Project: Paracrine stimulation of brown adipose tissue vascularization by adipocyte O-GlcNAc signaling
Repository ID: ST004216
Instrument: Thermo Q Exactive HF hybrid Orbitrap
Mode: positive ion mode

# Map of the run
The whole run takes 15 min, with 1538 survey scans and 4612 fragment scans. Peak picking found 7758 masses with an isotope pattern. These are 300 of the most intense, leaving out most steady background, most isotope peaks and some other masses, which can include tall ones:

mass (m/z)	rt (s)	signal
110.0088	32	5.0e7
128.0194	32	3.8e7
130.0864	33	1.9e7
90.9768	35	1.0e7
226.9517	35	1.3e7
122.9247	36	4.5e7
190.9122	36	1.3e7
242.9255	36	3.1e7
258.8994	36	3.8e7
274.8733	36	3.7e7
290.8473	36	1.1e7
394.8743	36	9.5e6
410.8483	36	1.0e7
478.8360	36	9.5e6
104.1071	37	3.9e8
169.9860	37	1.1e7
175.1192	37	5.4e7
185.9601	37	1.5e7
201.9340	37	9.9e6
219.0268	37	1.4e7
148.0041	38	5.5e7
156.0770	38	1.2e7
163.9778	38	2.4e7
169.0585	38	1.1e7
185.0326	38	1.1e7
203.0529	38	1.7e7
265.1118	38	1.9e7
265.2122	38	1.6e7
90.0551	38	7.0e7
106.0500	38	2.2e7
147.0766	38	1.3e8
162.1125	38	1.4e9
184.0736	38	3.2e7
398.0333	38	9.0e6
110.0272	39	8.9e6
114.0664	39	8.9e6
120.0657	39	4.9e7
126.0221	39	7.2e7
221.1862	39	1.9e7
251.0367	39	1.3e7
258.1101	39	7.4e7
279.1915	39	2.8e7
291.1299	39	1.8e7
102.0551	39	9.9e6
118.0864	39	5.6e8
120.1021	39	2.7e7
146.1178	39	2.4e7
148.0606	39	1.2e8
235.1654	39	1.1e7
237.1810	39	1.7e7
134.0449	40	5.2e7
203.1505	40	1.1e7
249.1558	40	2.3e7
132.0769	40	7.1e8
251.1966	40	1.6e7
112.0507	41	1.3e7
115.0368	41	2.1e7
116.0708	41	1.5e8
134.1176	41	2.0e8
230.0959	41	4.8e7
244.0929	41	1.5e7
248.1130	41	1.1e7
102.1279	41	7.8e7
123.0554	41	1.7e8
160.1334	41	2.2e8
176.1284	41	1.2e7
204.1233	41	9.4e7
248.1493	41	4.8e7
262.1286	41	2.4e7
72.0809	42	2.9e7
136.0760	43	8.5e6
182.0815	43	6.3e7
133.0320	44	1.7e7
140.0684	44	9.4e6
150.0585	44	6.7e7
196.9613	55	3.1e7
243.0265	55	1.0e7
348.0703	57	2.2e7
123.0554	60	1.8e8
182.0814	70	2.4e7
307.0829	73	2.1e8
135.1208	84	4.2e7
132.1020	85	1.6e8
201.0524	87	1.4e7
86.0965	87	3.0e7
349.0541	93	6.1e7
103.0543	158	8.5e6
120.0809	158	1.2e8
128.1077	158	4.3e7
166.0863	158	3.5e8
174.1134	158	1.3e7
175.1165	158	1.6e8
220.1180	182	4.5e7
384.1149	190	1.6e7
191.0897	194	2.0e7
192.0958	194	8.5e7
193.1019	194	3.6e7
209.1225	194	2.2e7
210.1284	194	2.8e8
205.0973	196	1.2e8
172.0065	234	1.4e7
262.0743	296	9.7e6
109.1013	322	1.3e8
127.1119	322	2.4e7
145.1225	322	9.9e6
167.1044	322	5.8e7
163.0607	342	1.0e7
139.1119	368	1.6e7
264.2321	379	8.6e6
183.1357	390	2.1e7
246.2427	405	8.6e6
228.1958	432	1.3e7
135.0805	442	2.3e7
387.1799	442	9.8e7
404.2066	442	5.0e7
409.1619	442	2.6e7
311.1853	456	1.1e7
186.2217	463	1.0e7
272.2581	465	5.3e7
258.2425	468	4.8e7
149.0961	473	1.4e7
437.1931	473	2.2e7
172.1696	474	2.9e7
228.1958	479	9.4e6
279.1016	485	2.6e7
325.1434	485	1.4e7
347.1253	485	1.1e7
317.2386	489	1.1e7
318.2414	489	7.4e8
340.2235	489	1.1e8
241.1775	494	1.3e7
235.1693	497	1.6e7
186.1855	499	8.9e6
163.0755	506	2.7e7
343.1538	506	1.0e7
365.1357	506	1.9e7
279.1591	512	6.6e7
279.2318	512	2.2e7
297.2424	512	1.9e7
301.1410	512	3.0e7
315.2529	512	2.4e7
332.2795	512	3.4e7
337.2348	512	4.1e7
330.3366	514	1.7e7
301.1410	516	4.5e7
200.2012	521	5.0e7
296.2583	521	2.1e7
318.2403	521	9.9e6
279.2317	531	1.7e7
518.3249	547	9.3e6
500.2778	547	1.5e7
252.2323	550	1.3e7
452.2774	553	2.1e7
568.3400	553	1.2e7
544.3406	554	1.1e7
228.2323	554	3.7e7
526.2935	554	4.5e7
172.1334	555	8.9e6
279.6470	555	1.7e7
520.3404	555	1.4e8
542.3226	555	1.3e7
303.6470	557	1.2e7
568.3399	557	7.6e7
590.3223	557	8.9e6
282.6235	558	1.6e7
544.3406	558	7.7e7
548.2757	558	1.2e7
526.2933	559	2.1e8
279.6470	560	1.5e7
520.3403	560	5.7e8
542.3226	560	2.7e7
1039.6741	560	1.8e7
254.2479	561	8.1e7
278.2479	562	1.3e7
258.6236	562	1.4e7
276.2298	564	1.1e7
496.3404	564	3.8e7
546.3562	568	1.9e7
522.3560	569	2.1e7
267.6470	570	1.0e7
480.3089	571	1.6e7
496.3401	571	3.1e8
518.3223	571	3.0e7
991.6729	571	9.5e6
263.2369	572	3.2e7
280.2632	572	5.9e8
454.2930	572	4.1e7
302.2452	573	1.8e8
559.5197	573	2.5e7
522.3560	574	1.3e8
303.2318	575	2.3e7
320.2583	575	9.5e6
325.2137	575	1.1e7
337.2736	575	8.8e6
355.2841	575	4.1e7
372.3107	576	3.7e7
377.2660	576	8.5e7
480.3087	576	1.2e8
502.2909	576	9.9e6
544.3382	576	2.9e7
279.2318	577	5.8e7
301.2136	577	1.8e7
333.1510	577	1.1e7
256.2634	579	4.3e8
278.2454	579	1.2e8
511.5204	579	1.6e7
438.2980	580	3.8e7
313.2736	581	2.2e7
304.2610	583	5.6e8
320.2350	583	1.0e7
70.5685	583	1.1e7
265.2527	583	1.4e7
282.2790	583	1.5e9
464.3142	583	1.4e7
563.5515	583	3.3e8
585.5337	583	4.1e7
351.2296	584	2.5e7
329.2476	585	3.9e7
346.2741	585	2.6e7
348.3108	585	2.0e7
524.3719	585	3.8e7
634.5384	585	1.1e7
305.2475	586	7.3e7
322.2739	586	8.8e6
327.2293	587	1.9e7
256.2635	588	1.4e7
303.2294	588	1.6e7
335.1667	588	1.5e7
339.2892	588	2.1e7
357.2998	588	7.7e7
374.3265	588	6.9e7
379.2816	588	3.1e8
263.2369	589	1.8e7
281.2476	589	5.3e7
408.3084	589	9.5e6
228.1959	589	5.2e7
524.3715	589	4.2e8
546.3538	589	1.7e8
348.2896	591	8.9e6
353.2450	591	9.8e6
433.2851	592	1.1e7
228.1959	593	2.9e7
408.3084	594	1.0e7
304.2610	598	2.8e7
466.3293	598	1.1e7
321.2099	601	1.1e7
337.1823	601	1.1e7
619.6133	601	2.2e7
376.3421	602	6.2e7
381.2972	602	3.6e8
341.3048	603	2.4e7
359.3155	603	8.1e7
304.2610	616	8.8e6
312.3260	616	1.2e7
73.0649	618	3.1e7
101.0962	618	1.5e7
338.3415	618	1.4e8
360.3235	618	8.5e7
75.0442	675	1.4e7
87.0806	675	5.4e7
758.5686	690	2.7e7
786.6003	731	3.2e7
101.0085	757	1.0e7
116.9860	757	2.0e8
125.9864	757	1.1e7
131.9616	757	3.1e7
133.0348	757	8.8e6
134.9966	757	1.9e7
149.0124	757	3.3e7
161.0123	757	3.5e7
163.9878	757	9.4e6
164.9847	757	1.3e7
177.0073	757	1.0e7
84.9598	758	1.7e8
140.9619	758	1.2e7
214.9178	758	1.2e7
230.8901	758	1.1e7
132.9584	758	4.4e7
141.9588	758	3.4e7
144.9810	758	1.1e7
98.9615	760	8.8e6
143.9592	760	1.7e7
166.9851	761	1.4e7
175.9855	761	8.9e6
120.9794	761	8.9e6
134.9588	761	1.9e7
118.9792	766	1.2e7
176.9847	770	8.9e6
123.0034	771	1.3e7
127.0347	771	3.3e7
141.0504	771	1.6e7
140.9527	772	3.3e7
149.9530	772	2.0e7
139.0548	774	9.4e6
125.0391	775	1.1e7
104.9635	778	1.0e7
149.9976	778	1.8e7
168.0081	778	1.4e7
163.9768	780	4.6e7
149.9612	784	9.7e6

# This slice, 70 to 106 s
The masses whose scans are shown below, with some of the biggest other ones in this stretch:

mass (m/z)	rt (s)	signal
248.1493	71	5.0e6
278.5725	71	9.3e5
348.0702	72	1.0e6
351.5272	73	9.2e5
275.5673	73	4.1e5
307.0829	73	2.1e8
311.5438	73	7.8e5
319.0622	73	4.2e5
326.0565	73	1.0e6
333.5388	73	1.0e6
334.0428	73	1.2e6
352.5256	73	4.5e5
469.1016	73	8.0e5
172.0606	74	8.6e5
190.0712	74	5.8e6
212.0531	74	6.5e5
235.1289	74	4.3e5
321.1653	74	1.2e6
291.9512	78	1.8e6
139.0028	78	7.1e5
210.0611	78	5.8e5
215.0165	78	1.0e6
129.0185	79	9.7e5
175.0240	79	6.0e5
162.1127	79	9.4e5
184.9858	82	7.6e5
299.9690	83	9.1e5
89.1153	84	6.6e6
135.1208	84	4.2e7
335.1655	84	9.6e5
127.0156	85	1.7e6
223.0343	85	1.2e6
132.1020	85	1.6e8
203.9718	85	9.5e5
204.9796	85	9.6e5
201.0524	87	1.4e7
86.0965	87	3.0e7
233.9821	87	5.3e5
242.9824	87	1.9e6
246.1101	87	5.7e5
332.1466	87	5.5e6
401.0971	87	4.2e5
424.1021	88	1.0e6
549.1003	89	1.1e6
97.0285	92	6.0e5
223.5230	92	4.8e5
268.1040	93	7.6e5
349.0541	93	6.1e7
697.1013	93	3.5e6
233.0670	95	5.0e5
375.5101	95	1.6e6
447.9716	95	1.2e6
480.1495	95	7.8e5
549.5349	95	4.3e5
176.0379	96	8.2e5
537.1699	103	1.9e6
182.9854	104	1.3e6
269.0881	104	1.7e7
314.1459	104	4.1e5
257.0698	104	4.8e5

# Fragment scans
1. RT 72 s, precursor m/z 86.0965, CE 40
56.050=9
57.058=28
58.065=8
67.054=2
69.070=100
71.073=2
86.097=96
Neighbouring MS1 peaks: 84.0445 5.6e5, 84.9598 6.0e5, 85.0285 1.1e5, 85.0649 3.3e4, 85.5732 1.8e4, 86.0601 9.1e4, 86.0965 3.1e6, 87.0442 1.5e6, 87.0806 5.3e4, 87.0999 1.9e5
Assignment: The ion is C5H12N+. Possibly formed in the source. Estimated probability 1.00.
Peaks: 56.050: C3H6N+ loss of C2H6; 58.065: C3H8N+ loss of C2H4; 69.070: C5H9+ loss of NH3; 86.097: C5H12N+ precursor

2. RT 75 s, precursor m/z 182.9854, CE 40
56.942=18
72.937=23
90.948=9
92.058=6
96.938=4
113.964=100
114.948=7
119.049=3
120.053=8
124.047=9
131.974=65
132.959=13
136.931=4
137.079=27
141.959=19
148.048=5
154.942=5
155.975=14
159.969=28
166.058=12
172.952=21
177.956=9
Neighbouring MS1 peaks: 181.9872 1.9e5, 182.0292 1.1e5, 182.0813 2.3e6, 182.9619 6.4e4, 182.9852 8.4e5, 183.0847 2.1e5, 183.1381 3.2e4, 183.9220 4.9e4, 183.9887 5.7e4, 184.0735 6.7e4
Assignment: Likely inorganic or metal-containing ion. Estimated probability 0.80.

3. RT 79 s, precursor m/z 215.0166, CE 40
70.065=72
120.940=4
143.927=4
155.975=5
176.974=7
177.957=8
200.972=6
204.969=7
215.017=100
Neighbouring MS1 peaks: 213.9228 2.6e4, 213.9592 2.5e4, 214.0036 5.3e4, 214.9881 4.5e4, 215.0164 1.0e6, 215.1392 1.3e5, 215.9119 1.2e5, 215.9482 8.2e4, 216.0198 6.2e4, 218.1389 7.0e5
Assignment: Likely inorganic or metal-containing ion. Estimated probability 0.65.

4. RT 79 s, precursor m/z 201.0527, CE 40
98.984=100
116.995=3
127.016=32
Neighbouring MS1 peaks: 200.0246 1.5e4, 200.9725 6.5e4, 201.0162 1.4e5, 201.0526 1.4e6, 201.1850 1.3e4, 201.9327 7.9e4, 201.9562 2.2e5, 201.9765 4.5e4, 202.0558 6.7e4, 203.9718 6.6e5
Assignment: Ion C5H14O6P+, likely [M+H]+ of C5H13O6P; structure open. Estimated probability 0.99.
Peaks: 98.984: H4O4P+ loss of C5H10O2; 127.016: C2H8O4P+ loss of C3H6O2
Ranked candidates for C5H13O6P [M+H]+: 2,3-dihydroxypropyl ethyl hydrogen phosphate, CCOP(=O)(O)OCC(O)CO (0.39); 1,3-dihydroxypropan-2-yl ethyl hydrogen phosphate, CCOP(=O)(O)OC(CO)CO (0.19); not listed (0.42)

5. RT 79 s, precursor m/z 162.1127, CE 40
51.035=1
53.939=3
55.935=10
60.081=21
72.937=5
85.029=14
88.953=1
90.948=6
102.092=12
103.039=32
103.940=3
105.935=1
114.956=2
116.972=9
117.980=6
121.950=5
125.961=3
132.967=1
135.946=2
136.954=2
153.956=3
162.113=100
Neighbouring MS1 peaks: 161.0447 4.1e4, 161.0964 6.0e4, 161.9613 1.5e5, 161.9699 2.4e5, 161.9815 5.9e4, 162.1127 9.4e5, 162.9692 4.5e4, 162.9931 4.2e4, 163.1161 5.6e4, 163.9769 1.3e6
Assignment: The ion is C7H16NO3+. Estimated probability 0.99.
Peaks: 60.081: C3H10N+ loss of C4H6O3; 85.029: C4H5O2+; 102.092: C5H12NO+ loss of C2H4O2; 103.039: C4H7O3+ loss of C3H9N; 162.113: C7H16NO3+ precursor

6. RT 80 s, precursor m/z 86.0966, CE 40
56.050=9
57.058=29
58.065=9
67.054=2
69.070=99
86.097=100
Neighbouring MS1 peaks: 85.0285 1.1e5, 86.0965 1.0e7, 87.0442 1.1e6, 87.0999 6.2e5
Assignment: The ion is C5H12N+. Possibly formed in the source. Estimated probability 1.00.
Peaks: 56.050: C3H6N+ loss of C2H6; 58.065: C3H8N+ loss of C2H4; 69.070: C5H9+ loss of NH3; 86.097: C5H12N+ precursor

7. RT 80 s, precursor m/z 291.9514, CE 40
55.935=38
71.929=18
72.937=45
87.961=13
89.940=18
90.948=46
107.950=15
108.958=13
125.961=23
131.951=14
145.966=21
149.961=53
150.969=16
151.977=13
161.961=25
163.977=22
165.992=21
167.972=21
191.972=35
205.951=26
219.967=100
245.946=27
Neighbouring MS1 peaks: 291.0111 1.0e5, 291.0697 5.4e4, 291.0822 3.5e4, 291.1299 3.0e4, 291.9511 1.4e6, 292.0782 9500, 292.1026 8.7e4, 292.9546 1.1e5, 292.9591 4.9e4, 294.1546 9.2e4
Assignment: Likely inorganic or metal-containing ion. Estimated probability 0.80.

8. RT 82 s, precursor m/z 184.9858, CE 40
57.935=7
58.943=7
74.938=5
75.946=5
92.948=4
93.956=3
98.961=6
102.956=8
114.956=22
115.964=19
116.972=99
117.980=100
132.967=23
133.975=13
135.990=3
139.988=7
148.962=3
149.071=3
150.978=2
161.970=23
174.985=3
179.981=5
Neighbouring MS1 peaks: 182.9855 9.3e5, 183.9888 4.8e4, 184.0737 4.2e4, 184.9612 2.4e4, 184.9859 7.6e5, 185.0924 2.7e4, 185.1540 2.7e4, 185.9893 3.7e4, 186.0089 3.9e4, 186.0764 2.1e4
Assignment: Likely inorganic or metal-containing ion. Estimated probability 0.80.

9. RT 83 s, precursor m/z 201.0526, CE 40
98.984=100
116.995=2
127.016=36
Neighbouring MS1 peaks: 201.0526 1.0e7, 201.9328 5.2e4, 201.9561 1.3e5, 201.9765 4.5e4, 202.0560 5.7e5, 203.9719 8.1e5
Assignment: Ion C5H14O6P+, likely [M+H]+ of C5H13O6P; structure open. Estimated probability 0.99.
Peaks: 98.984: H4O4P+ loss of C5H10O2; 127.016: C2H8O4P+ loss of C3H6O2
Ranked candidates for C5H13O6P [M+H]+: 2,3-dihydroxypropyl ethyl hydrogen phosphate, CCOP(=O)(O)OCC(O)CO (0.39); 1,3-dihydroxypropan-2-yl ethyl hydrogen phosphate, CCOP(=O)(O)OC(CO)CO (0.19); not listed (0.42)

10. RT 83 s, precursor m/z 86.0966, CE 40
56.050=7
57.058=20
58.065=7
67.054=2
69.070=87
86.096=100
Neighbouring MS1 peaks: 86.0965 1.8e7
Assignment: The ion is C5H12N+. Possibly formed in the source. Estimated probability 1.00.
Peaks: 56.050: C3H6N+ loss of C2H6; 58.065: C3H8N+ loss of C2H4; 69.070: C5H9+ loss of NH3; 86.096: C5H12N+ precursor

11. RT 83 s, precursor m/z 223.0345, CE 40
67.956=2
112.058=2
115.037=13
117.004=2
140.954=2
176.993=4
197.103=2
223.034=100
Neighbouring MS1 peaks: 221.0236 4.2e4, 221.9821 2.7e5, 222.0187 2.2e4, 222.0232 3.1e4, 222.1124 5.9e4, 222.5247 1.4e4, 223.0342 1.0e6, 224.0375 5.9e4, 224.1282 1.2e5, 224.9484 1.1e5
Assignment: Appears at about the same time as scan 4, and the two masses fit one molecule, C5H13O6P, as [M+H]+ there and [M+Na]+ here. Tentatively 2,3-dihydroxypropyl ethyl hydrogen phosphate, CCOP(=O)(O)OCC(O)CO (C5H13O6P, [M+Na]+). Estimated probability 0.53.
Peaks: 115.037: C3H8NaO3+ loss of C2H5O3P; 176.993: C3H7NaO5P+ loss of C2H6O; 223.034: C5H13NaO6P+ precursor
Ranked candidates for C5H13O6P [M+Na]+: 2,3-dihydroxypropyl ethyl hydrogen phosphate, CCOP(=O)(O)OCC(O)CO (0.53); not listed (0.47)

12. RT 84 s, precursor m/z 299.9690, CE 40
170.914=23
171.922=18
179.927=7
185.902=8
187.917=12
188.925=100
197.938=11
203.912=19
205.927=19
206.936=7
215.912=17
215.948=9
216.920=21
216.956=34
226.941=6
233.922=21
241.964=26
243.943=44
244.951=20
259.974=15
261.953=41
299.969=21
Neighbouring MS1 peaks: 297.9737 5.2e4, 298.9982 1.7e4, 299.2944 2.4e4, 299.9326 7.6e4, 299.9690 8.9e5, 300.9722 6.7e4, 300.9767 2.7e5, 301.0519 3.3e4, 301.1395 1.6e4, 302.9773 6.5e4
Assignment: Likely inorganic or metal-containing ion. Estimated probability 0.65.

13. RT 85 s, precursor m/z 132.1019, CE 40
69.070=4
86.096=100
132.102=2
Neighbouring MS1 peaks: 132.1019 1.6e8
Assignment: [M+H]+ of C6H13NO2; a weak lead is Isoleucine, CCC(C)C(N)C(=O)O or something close to it. Estimated probability 0.53. Likely class: Carboxylic acids and derivatives.
Peaks: 69.070: C5H9+ loss of CH5NO2; 86.096: C5H12N+ loss of CH2O2; 132.102: C6H14NO2+ precursor

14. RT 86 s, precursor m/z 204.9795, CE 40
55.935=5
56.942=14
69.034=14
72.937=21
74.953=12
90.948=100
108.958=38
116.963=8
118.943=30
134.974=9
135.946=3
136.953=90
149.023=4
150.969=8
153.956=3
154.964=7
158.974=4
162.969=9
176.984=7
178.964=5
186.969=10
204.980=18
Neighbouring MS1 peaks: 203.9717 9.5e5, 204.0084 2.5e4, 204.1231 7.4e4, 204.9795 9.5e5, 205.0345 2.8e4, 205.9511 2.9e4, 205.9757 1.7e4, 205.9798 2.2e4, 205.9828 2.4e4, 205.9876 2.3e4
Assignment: Likely inorganic or metal-containing ion. Estimated probability 0.80.

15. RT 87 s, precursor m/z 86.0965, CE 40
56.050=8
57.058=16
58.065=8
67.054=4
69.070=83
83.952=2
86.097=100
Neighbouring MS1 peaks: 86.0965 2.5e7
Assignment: Elutes with scan 13, which has this ion among its fragments, so it may be a piece formed before the scan. Without that clue: The ion is C5H12N+. Possibly formed in the source. Estimated probability 1.00.
Peaks: 56.050: C3H6N+ loss of C2H6; 58.065: C3H8N+ loss of C2H4; 69.070: C5H9+ loss of NH3; 86.097: C5H12N+ precursor

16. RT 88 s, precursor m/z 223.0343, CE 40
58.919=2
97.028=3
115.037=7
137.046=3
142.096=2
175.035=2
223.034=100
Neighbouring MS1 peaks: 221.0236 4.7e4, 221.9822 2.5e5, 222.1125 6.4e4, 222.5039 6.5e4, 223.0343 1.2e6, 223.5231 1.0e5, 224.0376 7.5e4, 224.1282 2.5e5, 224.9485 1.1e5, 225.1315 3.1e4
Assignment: Comes out with scan 4, and the two masses fit one molecule, C5H13O6P, as [M+H]+ there and [M+Na]+ here. That would make the ion C5H13NaO6P+.
Peaks: 97.028: C5H5O2+; 115.037: C3H8NaO3+ loss of C2H5O3P; 223.034: C5H13NaO6P+ precursor

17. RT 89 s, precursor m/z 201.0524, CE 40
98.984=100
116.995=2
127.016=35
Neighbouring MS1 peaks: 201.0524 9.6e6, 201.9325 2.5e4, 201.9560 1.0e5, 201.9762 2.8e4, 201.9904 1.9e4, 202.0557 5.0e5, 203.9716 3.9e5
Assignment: Comes out with scan 11, and the two masses fit one molecule, C5H13O6P, as [M+Na]+ there and [M+H]+ here. That would make the ion C5H14O6P+.
Peaks: 98.984: H4O4P+ loss of C5H10O2; 127.016: C2H8O4P+ loss of C3H6O2
Ranked candidates for C5H13O6P [M+H]+: 2,3-dihydroxypropyl ethyl hydrogen phosphate, CCOP(=O)(O)OCC(O)CO (0.39); 1,3-dihydroxypropan-2-yl ethyl hydrogen phosphate, CCOP(=O)(O)OC(CO)CO (0.19); not listed (0.42)

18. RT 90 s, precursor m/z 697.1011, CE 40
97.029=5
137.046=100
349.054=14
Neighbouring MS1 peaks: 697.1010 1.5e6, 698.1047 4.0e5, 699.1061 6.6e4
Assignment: The ion is C20H27N8O16P2+. Estimated probability 0.99. Likely class: Purine nucleotides.
Peaks: 97.029: C5H5O2+; 137.046: C5H5N4O+

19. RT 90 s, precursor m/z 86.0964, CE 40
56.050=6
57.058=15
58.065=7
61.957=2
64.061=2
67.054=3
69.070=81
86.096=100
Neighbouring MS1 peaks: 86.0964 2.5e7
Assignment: Elutes with scan 13, whose fragments include this mass, so it may be a piece formed before the scan. Without that clue: The ion is C5H12N+. Possibly formed in the source. Estimated probability 1.00.
Peaks: 56.050: C3H6N+ loss of C2H6; 58.065: C3H8N+ loss of C2H4; 69.070: C5H9+ loss of NH3; 86.096: C5H12N+ precursor

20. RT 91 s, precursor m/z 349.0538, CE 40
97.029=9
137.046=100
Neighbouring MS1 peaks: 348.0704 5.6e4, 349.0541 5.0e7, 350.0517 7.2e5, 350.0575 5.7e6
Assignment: [M+H]+ of C10H13N4O8P, probably Inosine-5'-monophosphate, O=c1nc[nH]c2c1ncn2C1OC(COP(=O)(O)O)C(O)C1O. Estimated probability 0.88.
Peaks: 97.029: C5H5O2+; 137.046: C5H5N4O+
Ranked candidates for C10H13N4O8P [M+H]+: Inosine-5'-monophosphate, O=c1nc[nH]c2c1ncn2C1OC(COP(=O)(O)O)C(O)C1O (0.88); not listed (0.12)

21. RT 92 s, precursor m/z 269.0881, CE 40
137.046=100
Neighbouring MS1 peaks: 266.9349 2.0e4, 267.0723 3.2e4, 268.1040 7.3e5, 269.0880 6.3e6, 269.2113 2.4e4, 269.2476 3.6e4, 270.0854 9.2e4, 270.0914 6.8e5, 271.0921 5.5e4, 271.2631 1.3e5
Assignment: Best structure, with high confidence: Inosine, O=c1nc[nH]c2c1ncn2C1OC(CO)C(O)C1O (C10H12N4O5, [M+H]+). Estimated probability 0.90.
Peaks: 137.046: C5H5N4O+ loss of C5H8O4
Ranked candidates for C10H12N4O5 [M+H]+: Inosine, O=c1nc[nH]c2c1ncn2C1OC(CO)C(O)C1O (0.90); not listed (0.10)

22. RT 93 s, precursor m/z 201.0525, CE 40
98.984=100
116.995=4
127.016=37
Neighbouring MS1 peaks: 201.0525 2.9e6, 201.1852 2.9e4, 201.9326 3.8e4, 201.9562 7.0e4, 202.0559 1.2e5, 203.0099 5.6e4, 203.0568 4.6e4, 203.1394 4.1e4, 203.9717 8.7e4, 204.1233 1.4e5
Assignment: Appears at about the same time as scan 11, and together they fit one molecule, C5H13O6P, as [M+Na]+ there and [M+H]+ here. That would make the ion C5H14O6P+.
Peaks: 98.984: H4O4P+ loss of C5H10O2; 127.016: C2H8O4P+ loss of C3H6O2
Ranked candidates for C5H13O6P [M+H]+: 2,3-dihydroxypropyl ethyl hydrogen phosphate, CCOP(=O)(O)OCC(O)CO (0.39); 1,3-dihydroxypropan-2-yl ethyl hydrogen phosphate, CCOP(=O)(O)OC(CO)CO (0.19); not listed (0.42)

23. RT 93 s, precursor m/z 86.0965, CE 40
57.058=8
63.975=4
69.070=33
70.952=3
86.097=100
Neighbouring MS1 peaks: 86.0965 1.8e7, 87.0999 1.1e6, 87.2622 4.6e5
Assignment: Appears at about the same time as scan 13, whose fragments include this mass, so it may be a piece broken off in the ion source. From this scan alone: The ion is C5H12N+. Possibly formed in the source. Estimated probability 1.00.
Peaks: 69.070: C5H9+ loss of NH3; 86.097: C5H12N+ precursor

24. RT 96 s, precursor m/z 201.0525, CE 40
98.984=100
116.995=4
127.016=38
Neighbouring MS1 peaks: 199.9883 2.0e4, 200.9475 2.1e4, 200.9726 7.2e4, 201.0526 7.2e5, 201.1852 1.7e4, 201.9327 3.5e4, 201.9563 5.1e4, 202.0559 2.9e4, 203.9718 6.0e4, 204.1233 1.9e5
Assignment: This mass peaks at the same time as that of scan 11, and the two masses fit one molecule, C5H13O6P, as [M+Na]+ there and [M+H]+ here. The ion is then C5H14O6P+.
Peaks: 98.984: H4O4P+ loss of C5H10O2; 127.016: C2H8O4P+ loss of C3H6O2
Ranked candidates for C5H13O6P [M+H]+: 2,3-dihydroxypropyl ethyl hydrogen phosphate, CCOP(=O)(O)OCC(O)CO (0.39); 1,3-dihydroxypropan-2-yl ethyl hydrogen phosphate, CCOP(=O)(O)OC(CO)CO (0.19); not listed (0.42)

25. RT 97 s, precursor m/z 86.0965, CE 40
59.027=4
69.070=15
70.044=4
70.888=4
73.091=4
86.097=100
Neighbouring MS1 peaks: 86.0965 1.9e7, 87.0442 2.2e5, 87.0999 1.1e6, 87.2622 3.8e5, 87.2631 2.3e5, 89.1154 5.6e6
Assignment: Comes out with scan 13, which has this ion among its fragments, so it may be a piece formed before the scan. From this scan alone: The ion is C5H12N+. Possibly formed in the source. Estimated probability 1.00.
Peaks: 69.070: C5H9+ loss of NH3; 86.097: C5H12N+ precursor

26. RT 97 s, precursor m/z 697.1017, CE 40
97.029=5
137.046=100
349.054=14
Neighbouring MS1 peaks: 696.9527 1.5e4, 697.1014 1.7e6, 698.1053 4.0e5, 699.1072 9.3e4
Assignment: Comes out with scan 20, and the two masses fit one molecule, C10H13N4O8P, as [M+H]+ there and [2M+H]+ here. The ion is then C20H27N8O16P2+.
Peaks: 97.029: C5H5O2+; 137.046: C5H5N4O+

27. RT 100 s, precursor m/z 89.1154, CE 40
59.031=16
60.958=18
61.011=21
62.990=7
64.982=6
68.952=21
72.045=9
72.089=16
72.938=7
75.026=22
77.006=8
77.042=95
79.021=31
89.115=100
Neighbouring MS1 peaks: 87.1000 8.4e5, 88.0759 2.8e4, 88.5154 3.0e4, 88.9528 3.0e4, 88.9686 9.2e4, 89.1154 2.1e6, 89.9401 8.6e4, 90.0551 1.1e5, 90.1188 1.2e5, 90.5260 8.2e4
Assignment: Precursor loses NH3 to 72.089.

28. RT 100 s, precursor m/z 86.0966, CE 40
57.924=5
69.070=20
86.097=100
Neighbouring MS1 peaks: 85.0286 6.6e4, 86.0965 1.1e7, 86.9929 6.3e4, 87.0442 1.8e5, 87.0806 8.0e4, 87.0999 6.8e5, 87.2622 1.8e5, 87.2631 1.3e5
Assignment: This mass peaks at the same time as that of scan 13, which has this ion among its fragments, so it may be a piece broken off in the ion source. Going by this scan only: The ion is C5H12N+. Possibly formed in the source. Estimated probability 0.98.
Peaks: 69.070: C5H9+ loss of NH3; 86.097: C5H12N+ precursor

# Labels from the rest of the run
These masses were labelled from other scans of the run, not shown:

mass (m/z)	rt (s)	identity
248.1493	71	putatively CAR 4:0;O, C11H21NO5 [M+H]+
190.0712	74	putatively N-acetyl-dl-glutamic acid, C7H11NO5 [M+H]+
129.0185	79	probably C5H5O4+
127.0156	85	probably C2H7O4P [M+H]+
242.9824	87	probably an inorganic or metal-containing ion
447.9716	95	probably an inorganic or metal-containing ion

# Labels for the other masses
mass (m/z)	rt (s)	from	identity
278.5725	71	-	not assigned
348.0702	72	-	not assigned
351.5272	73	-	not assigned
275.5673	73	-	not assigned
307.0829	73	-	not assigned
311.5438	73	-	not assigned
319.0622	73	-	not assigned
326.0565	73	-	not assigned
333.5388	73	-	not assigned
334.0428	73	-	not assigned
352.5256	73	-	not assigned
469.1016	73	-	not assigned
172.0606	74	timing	probably [M+H-H2O]+ of the molecule that gives 190.0712 (putatively N-acetyl-dl-glutamic acid)
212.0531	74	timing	probably [M+Na]+ of the molecule that gives 190.0712 (putatively N-acetyl-dl-glutamic acid)
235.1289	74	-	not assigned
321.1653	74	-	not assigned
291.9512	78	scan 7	probably an inorganic or metal-containing ion
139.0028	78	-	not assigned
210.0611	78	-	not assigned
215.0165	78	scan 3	probably an inorganic or metal-containing ion
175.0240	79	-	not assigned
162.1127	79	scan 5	C7H16NO3+
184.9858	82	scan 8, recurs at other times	probably an inorganic or metal-containing ion (perhaps background, or a peak's tail)
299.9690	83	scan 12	probably an inorganic or metal-containing ion
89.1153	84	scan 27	not assigned
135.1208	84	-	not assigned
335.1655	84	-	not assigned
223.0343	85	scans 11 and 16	tentatively 2,3-dihydroxypropyl ethyl hydrogen phosphate, C5H13O6P [M+Na]+
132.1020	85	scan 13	tentatively Isoleucine or an isomer, C6H13NO2 [M+H]+
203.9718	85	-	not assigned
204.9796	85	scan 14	probably an inorganic or metal-containing ion
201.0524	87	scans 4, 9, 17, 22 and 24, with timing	probably [M+H]+ of the molecule that gives 223.0343 (tentatively 2,3-dihydroxypropyl ethyl hydrogen phosphate)
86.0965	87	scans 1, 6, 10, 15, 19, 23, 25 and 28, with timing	C5H12N+, probably an in-source fragment of the molecule that gives 132.1020 (tentatively Isoleucine or an isomer)
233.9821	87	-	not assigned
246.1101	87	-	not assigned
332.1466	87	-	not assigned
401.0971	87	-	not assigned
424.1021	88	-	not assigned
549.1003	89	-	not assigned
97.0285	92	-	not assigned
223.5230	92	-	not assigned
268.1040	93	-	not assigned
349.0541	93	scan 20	likely Inosine-5'-monophosphate, C10H13N4O8P [M+H]+
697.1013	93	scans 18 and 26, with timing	probably [2M+H]+ of the molecule that gives 349.0541 (likely Inosine-5'-monophosphate)
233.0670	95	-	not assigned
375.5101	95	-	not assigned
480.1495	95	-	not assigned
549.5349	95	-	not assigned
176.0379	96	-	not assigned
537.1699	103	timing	probably [2M+H]+ of the molecule that gives 269.0881 (Inosine)
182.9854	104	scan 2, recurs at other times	probably an inorganic or metal-containing ion (perhaps background, or a peak's tail)
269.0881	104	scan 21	Inosine, C10H12N4O5 [M+H]+
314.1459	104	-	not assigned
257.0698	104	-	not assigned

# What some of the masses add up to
- At 74 s, 3 masses probably come from one molecule, putatively N-acetyl-dl-glutamic acid (C7H11NO5): 190.0712 [M+H]+, 212.0531 [M+Na]+ and 172.0606 [M+H-H2O]+.
- At 85 s, 2 masses probably come from one molecule, tentatively 2,3-dihydroxypropyl ethyl hydrogen phosphate (C5H13O6P): 223.0343 [M+Na]+ and 201.0524 [M+H]+.
- At 85 s, 2 masses probably come from one molecule, tentatively Isoleucine or an isomer (C6H13NO2): 132.1020 [M+H]+ and 86.0965 fragment.
- At 93 s, 2 masses probably come from one molecule, likely Inosine-5'-monophosphate (C10H13N4O8P): 349.0541 [M+H]+ and 697.1013 [2M+H]+.
- At 104 s, 2 masses probably come from one molecule, Inosine (C10H12N4O5): 269.0881 [M+H]+ and 537.1699 [2M+H]+.